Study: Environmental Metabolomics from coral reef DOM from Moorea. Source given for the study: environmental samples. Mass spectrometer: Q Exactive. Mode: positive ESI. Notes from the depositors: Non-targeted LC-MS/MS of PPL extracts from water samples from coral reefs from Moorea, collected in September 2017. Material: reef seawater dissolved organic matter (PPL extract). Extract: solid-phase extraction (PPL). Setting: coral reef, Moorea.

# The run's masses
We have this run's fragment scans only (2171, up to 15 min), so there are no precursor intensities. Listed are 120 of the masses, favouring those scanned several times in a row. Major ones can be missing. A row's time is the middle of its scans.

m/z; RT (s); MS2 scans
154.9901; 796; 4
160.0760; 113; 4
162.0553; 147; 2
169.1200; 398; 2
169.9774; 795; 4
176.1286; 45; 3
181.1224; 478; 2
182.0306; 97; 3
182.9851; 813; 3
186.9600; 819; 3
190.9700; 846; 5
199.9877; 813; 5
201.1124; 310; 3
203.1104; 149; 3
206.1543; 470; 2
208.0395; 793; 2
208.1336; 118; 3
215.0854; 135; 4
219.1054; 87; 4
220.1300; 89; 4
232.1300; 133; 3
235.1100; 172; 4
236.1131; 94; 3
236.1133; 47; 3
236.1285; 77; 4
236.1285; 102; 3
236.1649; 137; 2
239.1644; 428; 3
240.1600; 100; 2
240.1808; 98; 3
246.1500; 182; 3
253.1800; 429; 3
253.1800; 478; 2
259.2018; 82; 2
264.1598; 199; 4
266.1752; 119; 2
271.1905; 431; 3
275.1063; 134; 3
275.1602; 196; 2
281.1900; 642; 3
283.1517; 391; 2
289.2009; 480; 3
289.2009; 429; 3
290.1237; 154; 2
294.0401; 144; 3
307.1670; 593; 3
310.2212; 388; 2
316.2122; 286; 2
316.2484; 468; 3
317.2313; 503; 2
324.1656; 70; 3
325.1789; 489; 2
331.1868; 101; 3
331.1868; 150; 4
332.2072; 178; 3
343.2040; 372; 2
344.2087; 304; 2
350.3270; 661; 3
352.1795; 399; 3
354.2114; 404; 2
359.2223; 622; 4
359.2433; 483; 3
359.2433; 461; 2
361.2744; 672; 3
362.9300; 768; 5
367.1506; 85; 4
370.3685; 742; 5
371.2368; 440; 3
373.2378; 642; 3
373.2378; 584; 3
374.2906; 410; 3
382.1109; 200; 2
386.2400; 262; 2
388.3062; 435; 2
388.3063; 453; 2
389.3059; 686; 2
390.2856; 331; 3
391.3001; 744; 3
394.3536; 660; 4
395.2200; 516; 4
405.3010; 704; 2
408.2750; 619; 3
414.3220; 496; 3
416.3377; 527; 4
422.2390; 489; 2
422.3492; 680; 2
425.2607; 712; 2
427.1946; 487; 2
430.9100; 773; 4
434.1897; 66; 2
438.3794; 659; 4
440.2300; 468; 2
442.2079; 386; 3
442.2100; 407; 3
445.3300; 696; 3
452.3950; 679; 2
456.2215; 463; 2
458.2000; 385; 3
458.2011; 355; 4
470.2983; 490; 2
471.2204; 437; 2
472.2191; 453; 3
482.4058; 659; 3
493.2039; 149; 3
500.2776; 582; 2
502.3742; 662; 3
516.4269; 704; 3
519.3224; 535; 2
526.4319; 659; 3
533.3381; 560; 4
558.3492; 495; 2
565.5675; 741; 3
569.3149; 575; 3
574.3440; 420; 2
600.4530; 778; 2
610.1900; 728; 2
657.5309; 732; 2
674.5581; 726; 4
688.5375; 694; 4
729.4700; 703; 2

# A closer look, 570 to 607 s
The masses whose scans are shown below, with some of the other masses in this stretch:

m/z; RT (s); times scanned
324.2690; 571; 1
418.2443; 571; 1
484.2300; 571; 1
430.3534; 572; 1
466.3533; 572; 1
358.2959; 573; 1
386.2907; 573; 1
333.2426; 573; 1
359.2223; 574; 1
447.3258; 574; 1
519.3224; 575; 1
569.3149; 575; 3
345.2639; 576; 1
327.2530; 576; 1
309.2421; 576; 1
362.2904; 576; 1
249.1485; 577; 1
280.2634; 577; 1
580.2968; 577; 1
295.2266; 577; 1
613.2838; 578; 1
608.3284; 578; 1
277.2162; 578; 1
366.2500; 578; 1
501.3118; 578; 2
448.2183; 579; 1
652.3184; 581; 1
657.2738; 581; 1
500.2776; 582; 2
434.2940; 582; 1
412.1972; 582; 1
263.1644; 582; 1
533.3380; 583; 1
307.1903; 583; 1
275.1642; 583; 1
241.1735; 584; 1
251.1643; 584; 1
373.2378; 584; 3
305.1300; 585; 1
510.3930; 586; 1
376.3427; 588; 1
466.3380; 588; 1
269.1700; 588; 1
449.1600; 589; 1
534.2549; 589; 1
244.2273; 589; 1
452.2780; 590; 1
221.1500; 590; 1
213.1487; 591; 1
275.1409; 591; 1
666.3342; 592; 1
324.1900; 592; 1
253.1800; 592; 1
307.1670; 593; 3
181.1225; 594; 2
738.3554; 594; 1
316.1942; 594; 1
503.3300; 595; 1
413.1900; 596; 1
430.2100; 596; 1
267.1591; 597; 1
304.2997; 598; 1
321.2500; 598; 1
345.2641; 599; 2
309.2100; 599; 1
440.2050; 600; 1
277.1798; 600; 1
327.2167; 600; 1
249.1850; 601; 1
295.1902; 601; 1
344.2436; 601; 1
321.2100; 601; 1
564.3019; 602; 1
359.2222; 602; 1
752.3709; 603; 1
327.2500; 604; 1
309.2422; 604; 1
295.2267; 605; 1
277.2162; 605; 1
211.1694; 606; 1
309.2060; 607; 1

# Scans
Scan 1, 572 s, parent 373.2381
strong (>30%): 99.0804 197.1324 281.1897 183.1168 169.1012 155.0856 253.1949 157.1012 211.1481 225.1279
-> Ion formula C23H33O4+; adduct and structure open.
Fragment ions:
- 99.0804 C6H11O+
- 155.0856 C12H11+
- 157.1012 C12H13+
- 169.1012 C13H13+
- 183.1168 C14H15+
- 197.1324 C15H17+
- 211.1481 C16H19+
- 225.1279 C16H17O+
- 253.1949 C19H25+
- 281.1897 C20H25O+ (loss of C3H8O3)

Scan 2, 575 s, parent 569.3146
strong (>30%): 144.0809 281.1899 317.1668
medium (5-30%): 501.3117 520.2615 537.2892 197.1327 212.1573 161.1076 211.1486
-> Tentative composition C33H46ClN2O4+.
Fragment ions:
- 144.0809 C10H10N+
- 161.1076 C10H13N2+
- 197.1327 C15H17+
- 211.1486 C16H19+
- 281.1899 C20H25O+
- 317.1668 C20H26ClO+
- 520.2615 C32H39ClNO3+
- 537.2892 C32H42ClN2O3+ (loss of CH4O)

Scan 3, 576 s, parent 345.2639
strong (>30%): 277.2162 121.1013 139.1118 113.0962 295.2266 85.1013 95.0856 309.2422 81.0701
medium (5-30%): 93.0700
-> Tentatively the lipid FA 18:1;O3 methyl ester (C19H36O5, [M+H]+).
Fragment ions:
- 81.0701 C6H9+
- 85.1013 C6H13+
- 93.0700 C7H9+
- 95.0856 C7H11+
- 113.0962 C7H13O+
- 121.1013 C9H13+
- 139.1118 C9H15O+
- 277.2162 C18H29O2+
- 295.2266 C18H31O3+
- 309.2422 C19H33O3+ (loss of 2 H2O)

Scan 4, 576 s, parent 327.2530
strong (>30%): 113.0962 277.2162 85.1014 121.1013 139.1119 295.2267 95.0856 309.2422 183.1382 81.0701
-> Appears at about the same time as scan 3, and the two masses fit one molecule, C19H36O5, as [M+H]+ there and [M+H-H2O]+ here. That would make the ion C19H35O4+.
Fragment ions:
- 81.0701 C6H9+
- 85.1014 C6H13+
- 95.0856 C7H11+
- 113.0962 C7H13O+
- 121.1013 C9H13+
- 139.1119 C9H15O+
- 183.1382 C11H19O2+
- 277.2162 C18H29O2+
- 295.2267 C18H31O3+ (loss of CH4O)
- 309.2422 C19H33O3+ (loss of H2O)

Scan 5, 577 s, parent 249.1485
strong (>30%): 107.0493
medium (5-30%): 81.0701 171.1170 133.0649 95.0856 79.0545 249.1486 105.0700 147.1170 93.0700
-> Ion formula C15H21O3+; adduct and structure open.
Fragment ions:
- 79.0545 C6H7+
- 81.0701 C6H9+
- 93.0700 C7H9+
- 95.0856 C7H11+
- 105.0700 C8H9+
- 107.0493 C7H7O+
- 133.0649 C9H9O+
- 147.1170 C11H15+
- 171.1170 C13H15+ (loss of C2H6O3)
- 249.1486 precursor

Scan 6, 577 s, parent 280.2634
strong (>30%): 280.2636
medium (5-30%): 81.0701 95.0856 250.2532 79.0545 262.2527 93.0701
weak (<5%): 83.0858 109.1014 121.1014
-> Ion formula C18H34NO+; adduct and structure open.
Fragment ions:
- 79.0545 C6H7+
- 81.0701 C6H9+
- 83.0858 C6H11+
- 93.0701 C7H9+
- 95.0856 C7H11+
- 109.1014 C8H13+
- 121.1014 C9H13+
- 250.2532 C17H32N+ (loss of CH2O)
- 262.2527 C18H32N+ (loss of H2O)
- 280.2636 precursor

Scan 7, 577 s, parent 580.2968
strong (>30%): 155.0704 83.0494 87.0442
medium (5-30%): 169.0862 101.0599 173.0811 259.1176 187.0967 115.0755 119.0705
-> Ion C26H46NO13+, likely [M+NH4]+ of C26H42O13; structure open.
Fragment ions:
- 83.0494 C5H7O+
- 87.0442 C4H7O2+
- 101.0599 C5H9O2+
- 115.0755 C6H11O2+
- 119.0705 C5H11O3+
- 155.0704 C8H11O3+
- 169.0862 C9H13O3+
- 173.0811 C8H13O4+
- 187.0967 C9H15O4+
- 259.1176 C12H19O6+

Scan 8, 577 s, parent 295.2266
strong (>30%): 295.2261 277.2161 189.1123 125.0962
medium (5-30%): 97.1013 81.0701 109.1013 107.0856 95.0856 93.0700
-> Ion formula C18H31O3+; adduct and structure open.
Fragment ions:
- 81.0701 C6H9+
- 93.0700 C7H9+
- 95.0856 C7H11+
- 97.1013 C7H13+
- 107.0856 C8H11+
- 109.1013 C8H13+
- 125.0962 C8H13O+
- 277.2161 C18H29O2+ (loss of H2O)
- 295.2261 precursor

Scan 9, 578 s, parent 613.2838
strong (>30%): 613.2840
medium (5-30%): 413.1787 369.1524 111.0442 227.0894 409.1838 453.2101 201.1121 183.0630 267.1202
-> Ion C28H46NaO13+, likely [M+Na]+ of C28H46O13; structure open.
Fragment ions:
- 111.0442 C6H7O2+
- 183.0630 C7H12NaO4+
- 201.1121 C10H17O4+
- 227.0894 C9H16NaO5+
- 267.1202 C12H20NaO5+
- 369.1524 C16H26NaO8+
- 409.1838 C19H30NaO8+
- 413.1787 C18H30NaO9+
- 453.2101 C21H34NaO9+
- 613.2840 precursor

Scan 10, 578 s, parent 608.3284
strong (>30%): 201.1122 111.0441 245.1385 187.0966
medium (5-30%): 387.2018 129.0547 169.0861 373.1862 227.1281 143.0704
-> Appears at about the same time as scan 9, and the two masses fit one molecule, C28H46O13, as [M+Na]+ there and [M+NH4]+ here. The ion is then C28H50NO13+.
Fragment ions:
- 111.0441 C6H7O2+
- 129.0547 C6H9O3+
- 143.0704 C7H11O3+
- 169.0861 C9H13O3+
- 187.0966 C9H15O4+
- 201.1122 C10H17O4+
- 227.1281 C12H19O4+
- 245.1385 C12H21O5+
- 373.1862 C18H29O8+
- 387.2018 C19H31O8+

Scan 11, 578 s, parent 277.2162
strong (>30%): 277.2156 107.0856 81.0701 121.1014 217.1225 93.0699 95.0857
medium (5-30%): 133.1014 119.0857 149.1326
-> Ion formula C18H29O2+; adduct and structure open.
Fragment ions:
- 81.0701 C6H9+
- 93.0699 C7H9+
- 95.0857 C7H11+
- 107.0856 C8H11+
- 119.0857 C9H11+
- 121.1014 C9H13+
- 133.1014 C10H13+
- 149.1326 C11H17+
- 277.2156 precursor

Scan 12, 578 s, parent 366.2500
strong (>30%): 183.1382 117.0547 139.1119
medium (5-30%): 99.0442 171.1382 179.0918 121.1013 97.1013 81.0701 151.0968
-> Ion C17H36NO7+, likely [M+NH4]+ of C17H32O7; structure open. Class: Carboxylic acids and derivatives.
Fragment ions:
- 81.0701 C6H9+
- 97.1013 C7H13+
- 99.0442 C5H7O2+
- 117.0547 C5H9O3+
- 121.1013 C9H13+
- 139.1119 C9H15O+
- 151.0968 C6H15O4+
- 171.1382 C10H19O2+
- 179.0918 C7H15O5+
- 183.1382 C11H19O2+

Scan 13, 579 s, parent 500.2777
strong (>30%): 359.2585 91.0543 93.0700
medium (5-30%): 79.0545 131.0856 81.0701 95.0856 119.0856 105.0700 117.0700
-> Level 3: LPE 20:5 | C25H42NO7P | [M+H]+.
Fragment ions:
- 79.0545 C6H7+
- 81.0701 C6H9+
- 91.0543 C7H7+
- 93.0700 C7H9+
- 95.0856 C7H11+
- 105.0700 C8H9+
- 117.0700 C9H9+
- 119.0856 C9H11+
- 131.0856 C10H11+
- 359.2585 C23H35O3+

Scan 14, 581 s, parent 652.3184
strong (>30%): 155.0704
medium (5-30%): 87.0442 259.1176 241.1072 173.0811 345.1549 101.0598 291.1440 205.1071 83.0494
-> Ion C29H50NO15+, likely [M+NH4]+ of C29H46O15; structure open.
Fragment ions:
- 83.0494 C5H7O+
- 87.0442 C4H7O2+
- 101.0598 C5H9O2+
- 155.0704 C8H11O3+
- 173.0811 C8H13O4+
- 205.1071 C9H17O5+
- 241.1072 C12H17O5+
- 259.1176 C12H19O6+
- 291.1440 C13H23O7+
- 345.1549 C16H25O8+
Ranked candidates for C29H46O15 [M+NH4]+:
- COC(=O)CC(C)OC(=O)CC(C)OC(=O)CC(C)OC(=O)CC(C)OC(=O)CC(C)OC(=O)CC(C)OC(=O)CC(C)O (in silico), p=0.15
- none of these, p=0.85

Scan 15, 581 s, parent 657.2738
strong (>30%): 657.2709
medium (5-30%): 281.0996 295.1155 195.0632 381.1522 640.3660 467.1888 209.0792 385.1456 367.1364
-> Comes out with scan 14, and the two masses fit one molecule, C29H46O15, as [M+NH4]+ there and [M+Na]+ here. So this ion is probably C29H46NaO15+.
Fragment ions:
- 195.0632 C8H12NaO4+
- 209.0792 C9H14NaO4+
- 281.0996 C12H18NaO6+
- 295.1155 C13H20NaO6+
- 367.1364 C16H24NaO8+
- 381.1522 C17H26NaO8+
- 467.1888 C21H32NaO10+
- 657.2709 precursor

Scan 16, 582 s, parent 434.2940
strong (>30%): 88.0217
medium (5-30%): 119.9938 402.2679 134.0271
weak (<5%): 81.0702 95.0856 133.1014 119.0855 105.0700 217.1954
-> Tentative composition C22H44NO5S+.
Fragment ions:
- 88.0217 C3H6NS+
- 119.9938 C2H2NO5+
- 134.0271 C4H8NO2S+
- 402.2679 C21H40NO4S+ (loss of CH4O)

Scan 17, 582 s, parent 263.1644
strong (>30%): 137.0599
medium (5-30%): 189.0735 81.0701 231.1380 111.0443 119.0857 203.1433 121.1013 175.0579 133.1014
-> Ion formula C16H23O3+; adduct and structure open.
Fragment ions:
- 81.0701 C6H9+
- 111.0443 C6H7O2+
- 119.0857 C9H11+
- 121.1013 C9H13+
- 133.1014 C10H13+
- 137.0599 C8H9O2+
- 203.1433 C14H19O+ (loss of C2H4O2)
- 231.1380 C15H19O2+ (loss of CH4O)

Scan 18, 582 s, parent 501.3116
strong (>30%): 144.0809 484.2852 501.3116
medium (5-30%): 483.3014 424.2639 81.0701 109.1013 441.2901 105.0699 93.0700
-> Tentative composition C32H41N2O3+.
Fragment ions:
- 81.0701 C6H9+
- 93.0700 C7H9+
- 105.0699 C8H9+
- 109.1013 C8H13+
- 144.0809 C10H10N+
- 424.2639 C30H34NO+ (loss of C2H7NO2)
- 441.2901 C30H37N2O+ (loss of C2H4O2)
- 483.3014 C32H39N2O2+ (loss of H2O)
- 484.2852 C32H38NO3+ (loss of NH3)
- 501.3116 precursor

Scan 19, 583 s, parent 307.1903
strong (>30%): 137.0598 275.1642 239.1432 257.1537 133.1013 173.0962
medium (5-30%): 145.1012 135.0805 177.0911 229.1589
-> Ion formula C18H27O4+; adduct and structure open.
Fragment ions:
- 133.1013 C10H13+
- 135.0805 C9H11O+
- 137.0598 C8H9O2+
- 145.1012 C11H13+
- 173.0962 C12H13O+
- 177.0911 C11H13O2+
- 229.1589 C16H21O+ (loss of C2H6O3)
- 239.1432 C17H19O+
- 257.1537 C17H21O2+
- 275.1642 C17H23O3+ (loss of CH4O)

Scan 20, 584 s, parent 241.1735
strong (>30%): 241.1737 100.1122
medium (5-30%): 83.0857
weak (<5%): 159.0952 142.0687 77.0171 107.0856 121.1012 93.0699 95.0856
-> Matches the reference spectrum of N,N'-Dicyclohexylthiourea. Formula C13H24N2S, ion [M+H]+, structure S=C(NC1CCCCC1)NC1CCCCC1.
Fragment ions:
- 83.0857 C6H11+ (piece *C1CCCCC1)
- 100.1122 C6H14N+ (piece *NC1CCCCC1)
- 142.0687 C7H12NS+ (piece *C(=S)NC1CCCCC1)
- 159.0952 C7H15N2S+ (piece *NC(=S)NC1CCCCC1)
- 241.1737 precursor

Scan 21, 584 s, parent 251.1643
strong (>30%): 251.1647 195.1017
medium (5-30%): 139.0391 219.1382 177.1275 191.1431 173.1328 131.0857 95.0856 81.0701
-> Ion C15H23O3+, likely [M+H]+ of C15H22O3; structure open.
Fragment ions:
- 81.0701 C6H9+
- 95.0856 C7H11+
- 131.0857 C10H11+
- 139.0391 C7H7O3+
- 173.1328 C13H17+ (loss of C2H6O3)
- 177.1275 C12H17O+ (loss of C3H6O2)
- 191.1431 C13H19O+ (loss of C2H4O2)
- 195.1017 C11H15O3+ (loss of C4H8)
- 219.1382 C14H19O2+ (loss of CH4O)
- 251.1647 precursor

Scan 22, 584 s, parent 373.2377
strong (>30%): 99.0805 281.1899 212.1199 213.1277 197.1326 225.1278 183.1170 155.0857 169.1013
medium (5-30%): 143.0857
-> Ion formula C23H33O4+; adduct and structure open.
Fragment ions:
- 99.0805 C6H11O+
- 143.0857 C11H11+
- 155.0857 C12H11+
- 169.1013 C13H13+
- 183.1170 C14H15+
- 197.1326 C15H17+
- 212.1199 C15H16O+•
- 213.1277 C15H17O+
- 225.1278 C16H17O+
- 281.1899 C20H25O+ (loss of C3H8O3)

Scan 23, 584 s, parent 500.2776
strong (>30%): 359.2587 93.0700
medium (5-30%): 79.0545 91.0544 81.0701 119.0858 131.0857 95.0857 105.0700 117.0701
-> Fragments are those of a lysophosphatidylethanolamine. Mass fits LPE 20:5, C25H42NO7P, as [M+H]+. Double-bond position and branching are not determined.
Fragment ions:
- 79.0545 C6H7+
- 81.0701 C6H9+
- 91.0544 C7H7+
- 93.0700 C7H9+
- 95.0857 C7H11+
- 105.0700 C8H9+
- 117.0701 C9H9+
- 119.0858 C9H11+
- 131.0857 C10H11+
- 359.2587 C23H35O3+

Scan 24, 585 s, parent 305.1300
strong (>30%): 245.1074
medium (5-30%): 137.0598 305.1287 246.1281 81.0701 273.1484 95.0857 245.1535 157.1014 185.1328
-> Small ions: 157.1014 C12H13+, 95.0857 C7H11+, 81.0701 C6H9+. Formula: undetermined. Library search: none.

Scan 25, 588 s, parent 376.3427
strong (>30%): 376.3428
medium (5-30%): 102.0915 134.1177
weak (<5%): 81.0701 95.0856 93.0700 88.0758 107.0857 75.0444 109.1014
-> Ion C21H46NO4+, likely [M]+ of C21H46NO4; structure open.
Fragment ions:
- 75.0444 C3H7O2+
- 81.0701 C6H9+
- 88.0758 C4H10NO+
- 93.0700 C7H9+
- 95.0856 C7H11+
- 102.0915 C5H12NO+
- 107.0857 C8H11+
- 109.1014 C8H13+
- 134.1177 C6H16NO2+
- 376.3428 precursor
Ranked candidates for C21H46NO4 [M]+:
- CCCCCCCCCCCCOCC(O)C[N+](C)(CCO)CCCO (in silico), p=0.07
- CCCCCCCCCCCCOCC(O)C[N+](CC)(CCO)CCO, p=0.05
- none of these, p=0.88

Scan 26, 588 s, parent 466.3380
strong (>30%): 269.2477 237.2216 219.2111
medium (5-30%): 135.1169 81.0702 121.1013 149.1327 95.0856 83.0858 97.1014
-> Ion C23H48NO8+, likely [M+NH4]+ of C23H44O8; structure open. Class: Fatty Acyls.
Fragment ions:
- 81.0702 C6H9+
- 83.0858 C6H11+
- 95.0856 C7H11+
- 97.1014 C7H13+
- 121.1013 C9H13+
- 135.1169 C10H15+
- 149.1327 C11H17+
- 219.2111 C16H27+
- 237.2216 C16H29O+
- 269.2477 C17H33O2+

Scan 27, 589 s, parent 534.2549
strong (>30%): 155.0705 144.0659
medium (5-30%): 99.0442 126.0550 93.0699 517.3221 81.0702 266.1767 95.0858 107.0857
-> Tentative composition C24H40NO12+.
Fragment ions:
- 81.0702 C6H9+
- 93.0699 C7H9+
- 95.0858 C7H11+
- 99.0442 C5H7O2+
- 107.0857 C8H11+
- 126.0550 C6H8NO2+
- 144.0659 C6H10NO3+
- 155.0705 C8H11O3+

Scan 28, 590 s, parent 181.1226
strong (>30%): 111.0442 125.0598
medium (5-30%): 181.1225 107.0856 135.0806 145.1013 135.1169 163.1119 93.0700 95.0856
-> Ion formula C11H17O2+; adduct and structure open.
Fragment ions:
- 93.0700 C7H9+ (loss of C4H8O2)
- 95.0856 C7H11+ (loss of C4H6O2)
- 107.0856 C8H11+ (loss of C3H6O2)
- 111.0442 C6H7O2+ (loss of C5H10)
- 125.0598 C7H9O2+ (loss of C4H8)
- 135.0806 C9H11O+ (loss of C2H6O)
- 135.1169 C10H15+ (loss of CH2O2)
- 145.1013 C11H13+ (loss of 2 H2O)
- 163.1119 C11H15O+ (loss of H2O)
- 181.1225 precursor

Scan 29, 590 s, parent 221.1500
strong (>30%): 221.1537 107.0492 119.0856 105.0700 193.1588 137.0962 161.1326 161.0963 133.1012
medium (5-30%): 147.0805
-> Formula: undetermined. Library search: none.

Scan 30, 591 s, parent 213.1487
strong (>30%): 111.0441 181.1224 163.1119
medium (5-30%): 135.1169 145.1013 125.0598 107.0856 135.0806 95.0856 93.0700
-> Ion C12H21O3+, likely [M+H]+ of C12H20O3; structure open.
Fragment ions:
- 93.0700 C7H9+
- 95.0856 C7H11+
- 107.0856 C8H11+
- 111.0441 C6H7O2+
- 125.0598 C7H9O2+ (loss of C5H12O)
- 135.0806 C9H11O+
- 135.1169 C10H15+ (loss of C2H6O3)
- 145.1013 C11H13+
- 163.1119 C11H15O+
- 181.1224 C11H17O2+ (loss of CH4O)

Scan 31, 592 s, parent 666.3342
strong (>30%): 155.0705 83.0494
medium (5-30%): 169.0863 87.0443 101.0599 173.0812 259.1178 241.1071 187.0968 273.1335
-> Ion C30H52NO15+, likely [M+NH4]+ of C30H48O15; structure open. Class: Carboxylic acids and derivatives.
Fragment ions:
- 83.0494 C5H7O+
- 87.0443 C4H7O2+
- 101.0599 C5H9O2+
- 155.0705 C8H11O3+
- 169.0863 C9H13O3+
- 173.0812 C8H13O4+
- 187.0968 C9H15O4+
- 241.1071 C12H17O5+
- 259.1178 C12H19O6+
- 273.1335 C13H21O6+

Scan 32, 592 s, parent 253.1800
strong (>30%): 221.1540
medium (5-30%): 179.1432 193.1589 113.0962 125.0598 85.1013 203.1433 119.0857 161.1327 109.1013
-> Ion formula C15H25O3+; adduct and structure open.
Fragment ions:
- 85.1013 C6H13+
- 109.1013 C8H13+
- 113.0962 C7H13O+
- 119.0857 C9H11+
- 125.0598 C7H9O2+
- 161.1327 C12H17+ (loss of C3H8O3)
- 179.1432 C12H19O+ (loss of C3H6O2)
- 193.1589 C13H21O+ (loss of C2H4O2)
- 203.1433 C14H19O+
- 221.1540 C14H21O2+ (loss of CH4O)

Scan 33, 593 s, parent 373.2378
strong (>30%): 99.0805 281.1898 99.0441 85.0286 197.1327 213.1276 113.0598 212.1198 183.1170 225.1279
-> Ion formula C23H33O4+; adduct and structure open.
Fragment ions:
- 85.0286 C4H5O2+
- 99.0441 C5H7O2+
- 99.0805 C6H11O+
- 113.0598 C6H9O2+
- 183.1170 C14H15+
- 197.1327 C15H17+
- 212.1198 C15H16O+•
- 213.1276 C15H17O+
- 225.1279 C16H17O+
- 281.1898 C20H25O+ (loss of C3H8O3)

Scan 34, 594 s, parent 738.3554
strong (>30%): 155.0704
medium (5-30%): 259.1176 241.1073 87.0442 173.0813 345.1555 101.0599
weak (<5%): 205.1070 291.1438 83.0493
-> Ion C33H56NO17+, likely [M+NH4]+ of C33H52O17; structure open. Class: Carboxylic acids and derivatives.
Fragment ions:
- 83.0493 C5H7O+
- 87.0442 C4H7O2+
- 101.0599 C5H9O2+
- 155.0704 C8H11O3+
- 173.0813 C8H13O4+
- 205.1070 C9H17O5+
- 241.1073 C12H17O5+
- 259.1176 C12H19O6+
- 291.1438 C13H23O7+
- 345.1555 C16H25O8+

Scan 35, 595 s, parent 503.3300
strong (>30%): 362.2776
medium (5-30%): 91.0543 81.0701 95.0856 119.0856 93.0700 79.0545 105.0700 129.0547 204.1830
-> Small ions: 129.0547 C6H9O3+, 119.0856 C9H11+, 105.0700 C8H9+, 95.0856 C7H11+, 93.0700 C7H9+, 91.0543 C7H7+, 81.0701 C6H9+, 79.0545 C6H7+. Formula: undetermined. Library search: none.

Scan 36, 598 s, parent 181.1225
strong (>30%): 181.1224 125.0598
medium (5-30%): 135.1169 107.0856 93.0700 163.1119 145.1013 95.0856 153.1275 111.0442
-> Ion C11H17O2+, likely [M+H]+ of C11H16O2; structure open.
Fragment ions:
- 93.0700 C7H9+ (loss of C4H8O2)
- 95.0856 C7H11+ (loss of C4H6O2)
- 107.0856 C8H11+ (loss of C3H6O2)
- 111.0442 C6H7O2+ (loss of C5H10)
- 125.0598 C7H9O2+ (loss of C4H8)
- 135.1169 C10H15+ (loss of CH2O2)
- 145.1013 C11H13+ (loss of 2 H2O)
- 153.1275 C10H17O+ (loss of CO)
- 163.1119 C11H15O+ (loss of H2O)
- 181.1224 precursor

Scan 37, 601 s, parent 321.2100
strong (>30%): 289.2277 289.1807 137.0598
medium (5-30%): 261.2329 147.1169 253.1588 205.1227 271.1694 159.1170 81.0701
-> Small ions: 159.1170 C12H15+, 147.1169 C11H15+, 81.0701 C6H9+. Formula: undetermined. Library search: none.

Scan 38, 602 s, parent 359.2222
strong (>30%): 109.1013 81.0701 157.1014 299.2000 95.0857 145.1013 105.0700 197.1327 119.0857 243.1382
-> Ion formula C22H31O4+; adduct and structure open.
Fragment ions:
- 81.0701 C6H9+
- 95.0857 C7H11+
- 105.0700 C8H9+
- 109.1013 C8H13+
- 119.0857 C9H11+
- 145.1013 C11H13+
- 157.1014 C12H13+
- 197.1327 C15H17+
- 243.1382 C16H19O2+
- 299.2000 C20H27O2+ (loss of C2H4O2)

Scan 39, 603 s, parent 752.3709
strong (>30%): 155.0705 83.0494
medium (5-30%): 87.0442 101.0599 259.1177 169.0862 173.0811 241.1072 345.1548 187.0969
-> Ion C34H58NO17+, likely [M+NH4]+ of C34H54O17; structure open. Class: Carboxylic acids and derivatives.
Fragment ions:
- 83.0494 C5H7O+
- 87.0442 C4H7O2+
- 101.0599 C5H9O2+
- 155.0705 C8H11O3+
- 169.0862 C9H13O3+
- 173.0811 C8H13O4+
- 187.0969 C9H15O4+
- 241.1072 C12H17O5+
- 259.1177 C12H19O6+
- 345.1548 C16H25O8+
Ranked candidates for C34H54O17 [M+NH4]+:
- CCOC(=O)CC(C)OC(=O)CC(C)OC(=O)CC(C)OC(=O)CC(C)OC(=O)CC(C)OC(=O)CC(C)OC(=O)CC(C)OC(=O)CC(C)O (in silico), p=0.10
- none of these, p=0.90

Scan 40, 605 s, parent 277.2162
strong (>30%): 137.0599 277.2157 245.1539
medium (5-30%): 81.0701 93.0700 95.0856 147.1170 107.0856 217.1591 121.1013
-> Ion formula C18H29O2+; adduct and structure open. Possibly formed in the source.
Fragment ions:
- 81.0701 C6H9+
- 93.0700 C7H9+
- 95.0856 C7H11+
- 107.0856 C8H11+
- 121.1013 C9H13+
- 137.0599 C8H9O2+
- 147.1170 C11H15+
- 217.1591 C15H21O+ (loss of C3H8O)
- 277.2157 precursor

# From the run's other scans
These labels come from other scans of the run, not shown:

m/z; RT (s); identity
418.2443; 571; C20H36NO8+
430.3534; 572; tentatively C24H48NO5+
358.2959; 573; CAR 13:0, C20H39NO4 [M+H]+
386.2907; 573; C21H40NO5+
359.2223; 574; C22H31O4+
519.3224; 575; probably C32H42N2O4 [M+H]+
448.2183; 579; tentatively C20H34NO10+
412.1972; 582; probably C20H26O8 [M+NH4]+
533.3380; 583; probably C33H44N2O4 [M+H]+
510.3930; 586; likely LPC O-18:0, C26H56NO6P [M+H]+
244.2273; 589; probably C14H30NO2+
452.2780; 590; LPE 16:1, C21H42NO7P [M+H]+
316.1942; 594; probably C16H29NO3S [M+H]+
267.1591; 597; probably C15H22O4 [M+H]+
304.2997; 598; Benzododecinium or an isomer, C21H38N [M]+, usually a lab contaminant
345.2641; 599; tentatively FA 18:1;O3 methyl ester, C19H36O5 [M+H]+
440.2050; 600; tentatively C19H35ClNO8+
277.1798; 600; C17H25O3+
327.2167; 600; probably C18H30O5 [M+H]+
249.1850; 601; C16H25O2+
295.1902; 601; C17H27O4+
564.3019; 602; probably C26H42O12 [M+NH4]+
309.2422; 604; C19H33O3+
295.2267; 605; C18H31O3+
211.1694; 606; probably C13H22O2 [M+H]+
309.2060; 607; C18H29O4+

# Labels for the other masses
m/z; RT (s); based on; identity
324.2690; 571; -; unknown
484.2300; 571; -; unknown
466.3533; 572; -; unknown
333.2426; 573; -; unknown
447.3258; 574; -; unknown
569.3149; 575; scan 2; tentatively C33H46ClN2O4+
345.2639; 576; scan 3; tentatively FA 18:1;O3 methyl ester, C19H36O5 [M+H]+
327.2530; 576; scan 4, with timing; probably [M+H-H2O]+ of the molecule that gives 345.2639 (tentatively FA 18:1;O3 methyl ester)
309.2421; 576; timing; probably [M+H-2H2O]+ of the molecule that gives 345.2639 (tentatively FA 18:1;O3 methyl ester)
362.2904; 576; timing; probably [M+NH4]+ of the molecule that gives 345.2639 (tentatively FA 18:1;O3 methyl ester)
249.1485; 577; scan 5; C15H21O3+
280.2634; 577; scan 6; C18H34NO+
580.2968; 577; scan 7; probably C26H42O13 [M+NH4]+
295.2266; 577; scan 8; C18H31O3+
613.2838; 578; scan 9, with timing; probably [M+Na]+ of the molecule that gives 608.3284 (C28H46O13)
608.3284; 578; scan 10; probably C28H46O13 [M+NH4]+
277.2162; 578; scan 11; C18H29O2+
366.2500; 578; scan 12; probably C17H32O7 [M+NH4]+
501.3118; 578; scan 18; tentatively C32H41N2O3+
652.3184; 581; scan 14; probably C29H46O15 [M+NH4]+
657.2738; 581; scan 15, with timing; probably [M+Na]+ of the molecule that gives 652.3184 (C29H46O15)
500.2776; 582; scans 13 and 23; LPE 20:5, C25H42NO7P [M+H]+
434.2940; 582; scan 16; tentatively C22H44NO5S+
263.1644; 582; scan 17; C16H23O3+
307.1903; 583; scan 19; C18H27O4+
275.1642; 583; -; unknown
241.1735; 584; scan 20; putatively N,N'-Dicyclohexylthiourea, C13H24N2S [M+H]+, usually a lab contaminant
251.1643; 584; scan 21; probably C15H22O3 [M+H]+
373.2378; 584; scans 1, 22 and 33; C23H33O4+
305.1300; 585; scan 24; unknown
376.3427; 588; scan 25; probably C21H46NO4 [M]+
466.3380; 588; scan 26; probably C23H44O8 [M+NH4]+
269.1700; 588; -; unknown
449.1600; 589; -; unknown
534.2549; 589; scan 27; tentatively C24H40NO12+
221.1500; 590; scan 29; unknown
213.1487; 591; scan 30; probably C12H20O3 [M+H]+
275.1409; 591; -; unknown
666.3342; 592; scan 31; probably C30H48O15 [M+NH4]+
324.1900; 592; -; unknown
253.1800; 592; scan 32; C15H25O3+
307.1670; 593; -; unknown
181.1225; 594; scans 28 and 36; probably C11H16O2 [M+H]+
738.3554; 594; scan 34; probably C33H52O17 [M+NH4]+
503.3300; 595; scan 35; unknown
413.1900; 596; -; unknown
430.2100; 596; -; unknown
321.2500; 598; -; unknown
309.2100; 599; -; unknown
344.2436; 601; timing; probably [M+NH4]+ of the molecule that gives 327.2167 (C18H30O5)
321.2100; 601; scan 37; unknown
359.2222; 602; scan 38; C22H31O4+
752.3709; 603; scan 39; probably C34H54O17 [M+NH4]+
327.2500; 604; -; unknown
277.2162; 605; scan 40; C18H29O2+

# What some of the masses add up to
- At 576 s, 4 masses probably come from one molecule, tentatively FA 18:1;O3 methyl ester (C19H36O5): 345.2639 [M+H]+, 362.2904 [M+NH4]+, 327.2530 [M+H-H2O]+ and 309.2421 [M+H-2H2O]+.
- At 578 s, 2 masses probably come from one molecule, C28H46O13: 608.3284 [M+NH4]+ and 613.2838 [M+Na]+.
- At 581 s, 2 masses probably come from one molecule, C29H46O15: 652.3184 [M+NH4]+ and 657.2738 [M+Na]+.
- At 600 s, 2 masses probably come from one molecule, C18H30O5: 327.2167 [M+H]+ and 344.2436 [M+NH4]+.